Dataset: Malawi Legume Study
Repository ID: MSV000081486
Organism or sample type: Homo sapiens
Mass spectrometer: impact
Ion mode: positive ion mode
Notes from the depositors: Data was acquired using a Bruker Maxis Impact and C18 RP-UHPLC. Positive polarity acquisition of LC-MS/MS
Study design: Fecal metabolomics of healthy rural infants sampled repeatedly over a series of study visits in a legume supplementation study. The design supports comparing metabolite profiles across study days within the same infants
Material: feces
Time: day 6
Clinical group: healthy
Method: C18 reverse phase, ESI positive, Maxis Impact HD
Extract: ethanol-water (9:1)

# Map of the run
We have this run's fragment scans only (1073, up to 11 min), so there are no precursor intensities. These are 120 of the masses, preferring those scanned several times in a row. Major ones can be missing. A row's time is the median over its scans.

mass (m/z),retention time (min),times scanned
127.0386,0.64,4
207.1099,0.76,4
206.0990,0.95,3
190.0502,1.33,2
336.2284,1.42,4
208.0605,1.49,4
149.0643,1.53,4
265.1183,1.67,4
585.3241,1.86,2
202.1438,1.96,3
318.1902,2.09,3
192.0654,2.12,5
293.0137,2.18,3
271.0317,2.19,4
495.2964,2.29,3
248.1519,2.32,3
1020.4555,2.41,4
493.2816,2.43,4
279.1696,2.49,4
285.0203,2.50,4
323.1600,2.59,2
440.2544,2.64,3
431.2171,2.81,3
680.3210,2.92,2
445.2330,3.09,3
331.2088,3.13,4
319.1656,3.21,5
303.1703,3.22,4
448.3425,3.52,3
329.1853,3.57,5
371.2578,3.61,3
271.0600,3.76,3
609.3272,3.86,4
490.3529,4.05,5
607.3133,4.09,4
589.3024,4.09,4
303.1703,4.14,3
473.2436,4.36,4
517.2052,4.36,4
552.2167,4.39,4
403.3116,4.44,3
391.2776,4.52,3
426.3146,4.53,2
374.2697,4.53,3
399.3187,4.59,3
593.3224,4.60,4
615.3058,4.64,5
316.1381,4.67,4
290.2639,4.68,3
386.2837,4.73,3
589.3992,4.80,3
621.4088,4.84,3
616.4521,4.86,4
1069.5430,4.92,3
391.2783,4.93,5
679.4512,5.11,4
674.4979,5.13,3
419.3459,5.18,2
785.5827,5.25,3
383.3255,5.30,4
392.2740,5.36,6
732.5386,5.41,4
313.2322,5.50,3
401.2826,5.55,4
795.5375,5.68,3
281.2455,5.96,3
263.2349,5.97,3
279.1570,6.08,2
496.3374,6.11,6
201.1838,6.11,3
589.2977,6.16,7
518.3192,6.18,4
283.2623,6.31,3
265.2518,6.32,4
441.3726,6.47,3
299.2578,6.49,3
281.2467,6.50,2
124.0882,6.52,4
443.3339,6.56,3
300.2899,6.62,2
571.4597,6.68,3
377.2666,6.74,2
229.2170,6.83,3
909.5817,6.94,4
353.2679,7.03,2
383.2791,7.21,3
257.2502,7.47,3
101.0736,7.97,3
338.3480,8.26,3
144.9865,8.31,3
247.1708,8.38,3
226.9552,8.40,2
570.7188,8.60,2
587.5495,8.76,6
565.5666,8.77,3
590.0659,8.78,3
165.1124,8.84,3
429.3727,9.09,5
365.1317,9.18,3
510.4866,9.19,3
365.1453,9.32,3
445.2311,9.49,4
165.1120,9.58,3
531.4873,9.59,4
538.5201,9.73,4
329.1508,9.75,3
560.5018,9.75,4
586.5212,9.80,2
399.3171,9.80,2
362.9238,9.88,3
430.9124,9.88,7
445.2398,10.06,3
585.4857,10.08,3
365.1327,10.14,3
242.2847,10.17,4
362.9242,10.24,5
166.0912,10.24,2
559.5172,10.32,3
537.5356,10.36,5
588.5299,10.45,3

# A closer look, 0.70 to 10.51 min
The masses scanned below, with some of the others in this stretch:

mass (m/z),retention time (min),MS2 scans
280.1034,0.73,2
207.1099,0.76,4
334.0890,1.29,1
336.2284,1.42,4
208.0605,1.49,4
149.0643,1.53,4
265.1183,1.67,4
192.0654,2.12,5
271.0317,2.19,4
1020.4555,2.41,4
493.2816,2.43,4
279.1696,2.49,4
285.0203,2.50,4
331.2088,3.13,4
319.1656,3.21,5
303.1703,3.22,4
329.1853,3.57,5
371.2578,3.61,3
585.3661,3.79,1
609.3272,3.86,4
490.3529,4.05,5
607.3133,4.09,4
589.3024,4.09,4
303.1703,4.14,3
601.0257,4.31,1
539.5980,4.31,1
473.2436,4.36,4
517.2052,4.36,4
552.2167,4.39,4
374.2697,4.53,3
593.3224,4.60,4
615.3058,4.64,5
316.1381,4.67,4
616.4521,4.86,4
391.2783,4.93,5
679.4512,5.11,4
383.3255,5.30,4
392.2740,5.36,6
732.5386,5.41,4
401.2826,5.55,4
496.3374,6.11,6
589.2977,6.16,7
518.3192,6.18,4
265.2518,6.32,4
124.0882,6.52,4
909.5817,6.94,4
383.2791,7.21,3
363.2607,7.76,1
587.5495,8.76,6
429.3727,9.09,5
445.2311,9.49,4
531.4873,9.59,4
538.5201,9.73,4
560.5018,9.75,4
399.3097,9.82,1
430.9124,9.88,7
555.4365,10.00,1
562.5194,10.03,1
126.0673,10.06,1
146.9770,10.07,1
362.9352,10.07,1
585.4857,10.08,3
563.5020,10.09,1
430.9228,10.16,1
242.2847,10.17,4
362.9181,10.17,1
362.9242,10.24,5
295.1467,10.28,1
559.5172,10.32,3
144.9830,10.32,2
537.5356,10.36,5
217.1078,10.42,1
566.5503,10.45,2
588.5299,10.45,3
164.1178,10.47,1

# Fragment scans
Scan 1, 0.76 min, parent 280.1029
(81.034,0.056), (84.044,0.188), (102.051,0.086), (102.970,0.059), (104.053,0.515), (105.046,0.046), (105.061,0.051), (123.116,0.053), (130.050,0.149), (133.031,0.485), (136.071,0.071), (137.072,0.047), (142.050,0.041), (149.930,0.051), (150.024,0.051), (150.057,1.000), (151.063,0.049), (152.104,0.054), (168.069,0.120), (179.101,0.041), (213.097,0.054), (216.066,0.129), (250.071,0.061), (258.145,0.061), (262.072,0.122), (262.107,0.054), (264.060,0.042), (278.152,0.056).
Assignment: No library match. Ranked ion formulas (unconfirmed): C11H22NO3S2+ 0.14. Small ions: 130.050 C5H8NO3+.

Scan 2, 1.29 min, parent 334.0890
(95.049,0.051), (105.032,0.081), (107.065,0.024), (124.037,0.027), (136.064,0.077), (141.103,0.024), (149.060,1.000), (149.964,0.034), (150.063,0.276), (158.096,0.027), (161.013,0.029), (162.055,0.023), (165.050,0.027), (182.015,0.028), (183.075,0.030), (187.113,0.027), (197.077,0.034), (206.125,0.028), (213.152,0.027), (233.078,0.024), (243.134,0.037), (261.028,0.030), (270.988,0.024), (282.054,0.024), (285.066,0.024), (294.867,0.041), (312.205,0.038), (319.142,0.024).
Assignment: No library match. Ranked ion formulas (unconfirmed): C12H20N3O4S2+ 0.09.

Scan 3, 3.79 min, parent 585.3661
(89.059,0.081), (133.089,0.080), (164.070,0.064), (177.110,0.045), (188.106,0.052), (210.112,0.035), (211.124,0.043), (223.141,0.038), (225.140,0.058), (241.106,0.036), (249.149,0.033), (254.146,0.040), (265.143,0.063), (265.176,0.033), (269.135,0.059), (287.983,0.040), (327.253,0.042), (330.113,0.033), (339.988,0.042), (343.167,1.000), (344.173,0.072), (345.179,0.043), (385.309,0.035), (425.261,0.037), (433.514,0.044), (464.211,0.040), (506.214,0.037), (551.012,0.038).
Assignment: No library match. Ranked ion formulas (unconfirmed): C30H54N2O7P+ 0.10. Small ions: 89.059 C4H9O2+.

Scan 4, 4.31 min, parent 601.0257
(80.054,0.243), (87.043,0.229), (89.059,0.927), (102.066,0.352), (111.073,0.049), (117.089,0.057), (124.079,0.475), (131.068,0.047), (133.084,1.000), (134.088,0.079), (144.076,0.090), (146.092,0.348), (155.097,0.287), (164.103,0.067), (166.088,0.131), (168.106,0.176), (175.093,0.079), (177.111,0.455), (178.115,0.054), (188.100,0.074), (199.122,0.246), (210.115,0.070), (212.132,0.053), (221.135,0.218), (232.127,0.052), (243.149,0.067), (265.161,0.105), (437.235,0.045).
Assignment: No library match. Formula: undetermined. Small ions: 144.076 C5H10N3O2+, 89.059 C4H9O2+.

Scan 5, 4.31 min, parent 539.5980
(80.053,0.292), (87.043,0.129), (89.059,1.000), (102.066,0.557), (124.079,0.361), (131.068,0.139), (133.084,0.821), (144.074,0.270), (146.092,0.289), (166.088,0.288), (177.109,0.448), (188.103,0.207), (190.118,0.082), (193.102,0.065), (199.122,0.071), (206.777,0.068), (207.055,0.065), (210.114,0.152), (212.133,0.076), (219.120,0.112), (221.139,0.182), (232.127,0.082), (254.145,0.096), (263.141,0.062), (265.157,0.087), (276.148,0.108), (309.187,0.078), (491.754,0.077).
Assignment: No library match. Formula: undetermined. Small ions: 89.059 C4H9O2+, 87.043 C4H7O2+.

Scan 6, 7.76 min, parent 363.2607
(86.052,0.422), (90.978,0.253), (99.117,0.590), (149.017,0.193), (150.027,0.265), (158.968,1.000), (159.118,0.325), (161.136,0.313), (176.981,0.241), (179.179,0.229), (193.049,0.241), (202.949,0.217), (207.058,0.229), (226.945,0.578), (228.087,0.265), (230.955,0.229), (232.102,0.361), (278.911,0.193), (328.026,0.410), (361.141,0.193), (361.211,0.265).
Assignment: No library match. Formula: undetermined. Small ions: 159.118 C12H15+, 99.117 C7H15+.

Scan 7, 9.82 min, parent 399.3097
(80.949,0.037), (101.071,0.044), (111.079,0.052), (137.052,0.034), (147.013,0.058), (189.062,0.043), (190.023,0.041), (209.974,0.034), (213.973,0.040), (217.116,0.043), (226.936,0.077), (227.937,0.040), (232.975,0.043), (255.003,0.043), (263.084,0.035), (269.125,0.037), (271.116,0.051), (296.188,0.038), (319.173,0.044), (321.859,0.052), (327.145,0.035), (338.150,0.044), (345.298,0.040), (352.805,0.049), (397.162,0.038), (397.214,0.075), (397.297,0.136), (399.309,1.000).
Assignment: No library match. Formula: undetermined. Small ions: 101.071 C4H9N2O+.

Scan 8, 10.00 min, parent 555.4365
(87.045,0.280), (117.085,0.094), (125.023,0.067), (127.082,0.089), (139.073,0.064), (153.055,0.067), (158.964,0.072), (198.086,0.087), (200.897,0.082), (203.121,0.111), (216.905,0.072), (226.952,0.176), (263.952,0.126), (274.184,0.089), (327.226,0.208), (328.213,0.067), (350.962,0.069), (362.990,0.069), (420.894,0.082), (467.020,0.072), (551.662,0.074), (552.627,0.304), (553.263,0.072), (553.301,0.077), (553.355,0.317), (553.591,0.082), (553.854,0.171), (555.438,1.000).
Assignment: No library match. Formula: undetermined. Small ions: 87.045 C4H7O2+.

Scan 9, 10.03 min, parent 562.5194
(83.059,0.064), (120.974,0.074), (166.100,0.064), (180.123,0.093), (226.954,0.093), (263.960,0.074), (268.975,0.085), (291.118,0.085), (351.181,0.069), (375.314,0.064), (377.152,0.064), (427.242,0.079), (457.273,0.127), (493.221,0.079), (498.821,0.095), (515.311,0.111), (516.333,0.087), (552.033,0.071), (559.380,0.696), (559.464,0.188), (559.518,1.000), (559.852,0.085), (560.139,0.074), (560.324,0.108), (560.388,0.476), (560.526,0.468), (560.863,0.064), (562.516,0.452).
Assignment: Tentative composition C36H68NO3+. A better scan would help confirm this. Much of the strong signal is not assigned to this ion.

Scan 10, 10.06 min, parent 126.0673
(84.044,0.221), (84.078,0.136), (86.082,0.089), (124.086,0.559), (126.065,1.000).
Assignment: Tentative composition C5H8N3O+. A better scan would help confirm this.

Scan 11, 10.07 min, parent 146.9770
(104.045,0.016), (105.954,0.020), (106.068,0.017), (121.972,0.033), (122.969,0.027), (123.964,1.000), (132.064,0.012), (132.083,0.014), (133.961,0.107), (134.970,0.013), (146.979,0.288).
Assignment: Reads as inorganic or metal-containing ion.

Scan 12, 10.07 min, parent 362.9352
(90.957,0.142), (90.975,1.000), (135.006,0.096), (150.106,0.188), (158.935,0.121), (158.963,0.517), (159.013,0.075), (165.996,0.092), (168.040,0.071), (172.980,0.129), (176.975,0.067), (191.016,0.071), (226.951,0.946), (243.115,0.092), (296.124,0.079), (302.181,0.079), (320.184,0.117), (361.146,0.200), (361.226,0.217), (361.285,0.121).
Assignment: Reads as inorganic or metal-containing ion.

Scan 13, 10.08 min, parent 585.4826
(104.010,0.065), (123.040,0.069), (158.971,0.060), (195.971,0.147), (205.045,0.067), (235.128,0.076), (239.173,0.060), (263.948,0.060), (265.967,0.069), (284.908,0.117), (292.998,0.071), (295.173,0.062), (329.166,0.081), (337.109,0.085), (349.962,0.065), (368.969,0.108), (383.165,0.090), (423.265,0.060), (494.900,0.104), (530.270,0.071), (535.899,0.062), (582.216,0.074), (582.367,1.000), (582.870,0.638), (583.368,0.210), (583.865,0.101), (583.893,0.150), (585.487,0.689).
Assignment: Tentative composition C36H66NaO4+. A better scan would help confirm this. Much of the strong signal is not assigned to this ion.

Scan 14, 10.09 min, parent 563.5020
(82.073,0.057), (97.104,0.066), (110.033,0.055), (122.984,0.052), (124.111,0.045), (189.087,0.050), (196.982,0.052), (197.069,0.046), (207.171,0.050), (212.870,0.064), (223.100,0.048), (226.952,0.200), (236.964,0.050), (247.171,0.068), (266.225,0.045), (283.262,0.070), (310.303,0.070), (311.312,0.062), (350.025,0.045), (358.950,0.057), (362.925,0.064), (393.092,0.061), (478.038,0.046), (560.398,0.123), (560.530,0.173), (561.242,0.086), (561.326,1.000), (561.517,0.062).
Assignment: Tentative composition C36H67O4+. A better scan would help confirm this. Much of the strong signal is not assigned to this ion.

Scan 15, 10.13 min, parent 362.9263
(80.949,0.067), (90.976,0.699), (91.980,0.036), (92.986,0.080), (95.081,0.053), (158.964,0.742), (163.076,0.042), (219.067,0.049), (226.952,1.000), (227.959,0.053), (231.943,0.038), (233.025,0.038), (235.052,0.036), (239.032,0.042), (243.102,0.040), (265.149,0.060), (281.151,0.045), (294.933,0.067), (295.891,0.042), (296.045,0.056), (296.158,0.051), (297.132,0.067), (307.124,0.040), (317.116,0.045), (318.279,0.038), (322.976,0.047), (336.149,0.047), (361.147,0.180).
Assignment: Reads as salt cluster ion.

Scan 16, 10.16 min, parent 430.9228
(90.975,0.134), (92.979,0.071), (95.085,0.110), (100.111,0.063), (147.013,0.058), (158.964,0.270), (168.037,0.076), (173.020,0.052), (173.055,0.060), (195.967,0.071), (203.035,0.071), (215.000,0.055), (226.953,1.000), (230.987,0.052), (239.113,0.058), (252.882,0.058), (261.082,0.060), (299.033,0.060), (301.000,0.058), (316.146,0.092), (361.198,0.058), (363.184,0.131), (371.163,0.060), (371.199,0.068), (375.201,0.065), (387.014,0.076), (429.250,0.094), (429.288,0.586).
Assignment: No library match. Formula: undetermined. Small ions: 173.055 C6H9N2O4+, 100.111 C6H14N+.

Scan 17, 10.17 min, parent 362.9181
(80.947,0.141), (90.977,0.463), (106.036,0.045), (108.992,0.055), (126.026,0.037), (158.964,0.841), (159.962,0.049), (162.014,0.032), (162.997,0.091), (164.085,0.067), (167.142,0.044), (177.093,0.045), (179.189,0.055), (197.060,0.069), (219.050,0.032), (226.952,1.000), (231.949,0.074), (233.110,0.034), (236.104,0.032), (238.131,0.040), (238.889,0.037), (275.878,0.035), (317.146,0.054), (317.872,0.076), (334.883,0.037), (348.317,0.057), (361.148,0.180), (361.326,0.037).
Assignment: Reads as inorganic or metal-containing ion.

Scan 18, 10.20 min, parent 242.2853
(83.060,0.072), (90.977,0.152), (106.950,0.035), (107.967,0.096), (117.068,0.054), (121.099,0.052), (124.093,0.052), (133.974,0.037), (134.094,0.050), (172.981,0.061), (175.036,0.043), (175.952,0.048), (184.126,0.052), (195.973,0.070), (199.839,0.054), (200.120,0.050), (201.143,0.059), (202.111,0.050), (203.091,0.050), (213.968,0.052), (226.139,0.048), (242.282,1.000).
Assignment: The ion is C16H36N+. A better scan would help confirm this.

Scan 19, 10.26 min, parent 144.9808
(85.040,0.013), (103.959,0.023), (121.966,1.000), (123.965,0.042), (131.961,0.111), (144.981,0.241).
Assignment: Reads as inorganic or metal-containing ion.

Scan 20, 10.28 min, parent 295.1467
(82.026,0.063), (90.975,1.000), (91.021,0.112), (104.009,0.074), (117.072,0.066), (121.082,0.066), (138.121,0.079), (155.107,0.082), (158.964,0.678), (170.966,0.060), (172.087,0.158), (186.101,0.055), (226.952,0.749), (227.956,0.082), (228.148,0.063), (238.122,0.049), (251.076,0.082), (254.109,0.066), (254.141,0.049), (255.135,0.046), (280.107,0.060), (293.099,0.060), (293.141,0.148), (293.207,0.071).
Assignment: Reads as inorganic or metal-containing ion.

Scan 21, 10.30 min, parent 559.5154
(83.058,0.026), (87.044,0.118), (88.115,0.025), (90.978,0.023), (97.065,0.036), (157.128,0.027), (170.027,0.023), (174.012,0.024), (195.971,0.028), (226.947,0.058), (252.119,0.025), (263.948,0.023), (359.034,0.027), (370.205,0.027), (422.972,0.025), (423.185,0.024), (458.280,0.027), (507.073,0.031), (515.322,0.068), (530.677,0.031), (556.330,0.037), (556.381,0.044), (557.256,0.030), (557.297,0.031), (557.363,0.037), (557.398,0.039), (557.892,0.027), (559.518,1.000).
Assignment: Tentative composition C34H68N2NaO2+. This ion alone may not settle the call.

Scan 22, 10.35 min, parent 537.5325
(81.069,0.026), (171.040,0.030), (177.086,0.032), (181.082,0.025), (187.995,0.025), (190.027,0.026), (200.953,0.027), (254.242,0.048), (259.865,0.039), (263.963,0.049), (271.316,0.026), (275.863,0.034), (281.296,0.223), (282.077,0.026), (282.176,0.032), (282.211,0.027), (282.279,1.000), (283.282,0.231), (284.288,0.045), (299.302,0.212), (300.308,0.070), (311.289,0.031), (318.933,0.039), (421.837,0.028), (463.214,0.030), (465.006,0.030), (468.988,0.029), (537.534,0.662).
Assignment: [M+H]+ of C34H68N2O2; a weak lead is N-[2-(hexadecanoylamino)ethyl]hexadecanamide, CCCCCCCCCCCCCCCC(=O)NCCNC(=O)CCCCCCCCCCCCCCC or something close to it. A better scan would help confirm this.
Fragment ions: 537.534 precursor | 282.279 C18H36NO+ | 281.296 C18H37N2+

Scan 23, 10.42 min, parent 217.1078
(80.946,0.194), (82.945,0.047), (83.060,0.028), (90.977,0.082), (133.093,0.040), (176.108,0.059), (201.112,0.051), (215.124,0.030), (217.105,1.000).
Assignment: Reads as inorganic or metal-containing ion.

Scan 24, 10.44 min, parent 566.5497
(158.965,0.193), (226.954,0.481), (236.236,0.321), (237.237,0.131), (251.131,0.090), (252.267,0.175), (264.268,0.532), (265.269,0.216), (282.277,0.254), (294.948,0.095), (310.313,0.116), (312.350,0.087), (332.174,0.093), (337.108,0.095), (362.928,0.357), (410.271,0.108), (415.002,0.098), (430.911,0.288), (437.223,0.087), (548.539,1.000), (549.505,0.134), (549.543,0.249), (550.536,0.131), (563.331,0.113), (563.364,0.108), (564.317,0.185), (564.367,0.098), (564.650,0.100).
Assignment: Level 3: Cer 36:1;O2 | C36H71NO3 | [M+H]+.
Fragment ions: 548.539 C36H70NO2+ loss of H2O | 282.277 C18H36NO+ | 264.268 C18H34N+ | 252.267 C17H34N+ | 236.236 C16H30N+

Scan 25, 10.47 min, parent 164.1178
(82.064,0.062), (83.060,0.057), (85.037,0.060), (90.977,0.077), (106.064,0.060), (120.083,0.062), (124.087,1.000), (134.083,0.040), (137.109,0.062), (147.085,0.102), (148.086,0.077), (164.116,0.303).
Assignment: C9H14N3+; most likely C9H13N3 as [M+H]+. No structure assigned. A better scan would help confirm this.
Fragment ions: 148.086 C8H10N3+ loss of CH4 | 124.087 C6H10N3+ loss of C3H4 | 83.060 C4H7N2+ loss of C5H7N

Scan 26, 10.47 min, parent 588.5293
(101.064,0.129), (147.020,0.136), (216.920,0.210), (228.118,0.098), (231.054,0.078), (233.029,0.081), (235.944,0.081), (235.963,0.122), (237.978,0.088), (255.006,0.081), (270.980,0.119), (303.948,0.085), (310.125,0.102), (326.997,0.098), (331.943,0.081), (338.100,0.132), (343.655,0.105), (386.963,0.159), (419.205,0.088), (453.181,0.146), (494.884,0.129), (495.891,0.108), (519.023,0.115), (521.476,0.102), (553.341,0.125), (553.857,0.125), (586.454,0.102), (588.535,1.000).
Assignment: Elutes with scan 24, and together they fit one molecule, C36H71NO3, as [M+H]+ there and [M+Na]+ here. The ion is then C36H71NNaO3+.

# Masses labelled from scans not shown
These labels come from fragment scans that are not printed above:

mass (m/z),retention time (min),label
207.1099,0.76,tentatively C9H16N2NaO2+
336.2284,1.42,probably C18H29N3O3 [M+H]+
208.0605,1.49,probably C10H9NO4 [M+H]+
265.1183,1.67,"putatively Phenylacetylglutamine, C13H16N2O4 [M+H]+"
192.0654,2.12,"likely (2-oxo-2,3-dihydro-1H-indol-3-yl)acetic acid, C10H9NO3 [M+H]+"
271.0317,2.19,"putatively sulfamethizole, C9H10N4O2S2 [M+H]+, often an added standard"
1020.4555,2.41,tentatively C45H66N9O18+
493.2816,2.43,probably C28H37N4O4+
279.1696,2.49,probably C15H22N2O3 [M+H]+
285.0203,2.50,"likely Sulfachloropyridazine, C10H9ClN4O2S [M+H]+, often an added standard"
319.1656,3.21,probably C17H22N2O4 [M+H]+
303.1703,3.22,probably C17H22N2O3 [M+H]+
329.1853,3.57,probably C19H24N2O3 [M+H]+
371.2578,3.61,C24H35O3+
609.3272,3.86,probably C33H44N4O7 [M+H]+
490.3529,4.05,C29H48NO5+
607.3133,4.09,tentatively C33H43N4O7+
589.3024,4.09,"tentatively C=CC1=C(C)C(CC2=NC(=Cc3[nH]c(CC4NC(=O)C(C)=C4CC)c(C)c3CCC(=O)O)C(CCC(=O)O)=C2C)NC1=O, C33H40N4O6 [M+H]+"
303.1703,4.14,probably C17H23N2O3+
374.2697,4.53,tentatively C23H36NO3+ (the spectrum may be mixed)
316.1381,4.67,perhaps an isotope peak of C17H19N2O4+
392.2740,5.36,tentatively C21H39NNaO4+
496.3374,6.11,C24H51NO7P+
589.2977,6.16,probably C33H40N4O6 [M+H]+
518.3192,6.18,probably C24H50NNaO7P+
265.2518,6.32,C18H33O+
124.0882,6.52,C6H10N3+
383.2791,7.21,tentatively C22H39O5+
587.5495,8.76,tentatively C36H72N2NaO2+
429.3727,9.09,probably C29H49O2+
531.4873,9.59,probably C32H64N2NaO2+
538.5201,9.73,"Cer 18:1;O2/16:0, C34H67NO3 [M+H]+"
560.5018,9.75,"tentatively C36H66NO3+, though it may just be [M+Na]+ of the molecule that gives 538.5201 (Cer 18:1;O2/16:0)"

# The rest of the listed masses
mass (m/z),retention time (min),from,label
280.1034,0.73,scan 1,unlabelled
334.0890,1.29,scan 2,unlabelled
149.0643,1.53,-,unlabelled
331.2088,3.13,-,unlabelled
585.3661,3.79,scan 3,unlabelled
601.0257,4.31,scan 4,unlabelled
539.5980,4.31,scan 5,unlabelled
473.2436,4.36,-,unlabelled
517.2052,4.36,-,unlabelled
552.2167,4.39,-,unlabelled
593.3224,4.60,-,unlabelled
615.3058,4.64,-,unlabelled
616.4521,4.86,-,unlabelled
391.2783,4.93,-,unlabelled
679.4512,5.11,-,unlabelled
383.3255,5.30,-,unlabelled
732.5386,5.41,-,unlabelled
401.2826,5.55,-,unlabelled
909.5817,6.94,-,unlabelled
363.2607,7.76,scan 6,unlabelled
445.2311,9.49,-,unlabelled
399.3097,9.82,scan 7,unlabelled
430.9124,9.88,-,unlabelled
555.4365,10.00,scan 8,unlabelled
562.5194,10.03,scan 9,tentatively C36H68NO3+ (the spectrum may be mixed)
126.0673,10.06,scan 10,tentatively C5H8N3O+
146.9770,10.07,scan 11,probably an inorganic or metal-containing ion
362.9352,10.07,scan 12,probably an inorganic or metal-containing ion
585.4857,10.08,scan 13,tentatively C36H66NaO4+ (the spectrum may be mixed)
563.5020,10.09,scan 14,tentatively C36H67O4+ (the spectrum may be mixed)
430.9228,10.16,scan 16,unlabelled
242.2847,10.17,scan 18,probably C16H36N+
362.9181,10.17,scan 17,probably an inorganic or metal-containing ion
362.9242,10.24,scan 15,probably a salt cluster ion
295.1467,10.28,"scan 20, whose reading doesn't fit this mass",unlabelled
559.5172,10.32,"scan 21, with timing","probably [M+Na]+ of the molecule that gives 537.5356 (tentatively N-[2-(hexadecanoylamino)ethyl]hexadecanamide or an isomer), usually a lab contaminant"
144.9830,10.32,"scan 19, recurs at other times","probably an inorganic or metal-containing ion (perhaps background, or a peak's tail)"
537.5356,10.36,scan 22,"tentatively N-[2-(hexadecanoylamino)ethyl]hexadecanamide or an isomer, C34H68N2O2 [M+H]+, usually a lab contaminant"
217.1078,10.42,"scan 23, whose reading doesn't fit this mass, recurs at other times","unlabelled (perhaps background, or a peak's tail)"
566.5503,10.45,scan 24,"Cer 36:1;O2, C36H71NO3 [M+H]+"
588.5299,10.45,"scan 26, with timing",probably [M+Na]+ of the molecule that gives 566.5503 (Cer 36:1;O2)
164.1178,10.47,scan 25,probably C9H13N3 [M+H]+

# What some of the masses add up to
- At 10.36 min, 2 masses probably come from one molecule, tentatively N-[2-(hexadecanoylamino)ethyl]hexadecanamide or an isomer (C34H68N2O2), usually a lab contaminant: 537.5356 [M+H]+ and 559.5172 [M+Na]+.
- At 10.45 min, 2 masses probably come from one molecule, Cer 36:1;O2 (C36H71NO3): 566.5503 [M+H]+ and 588.5299 [M+Na]+.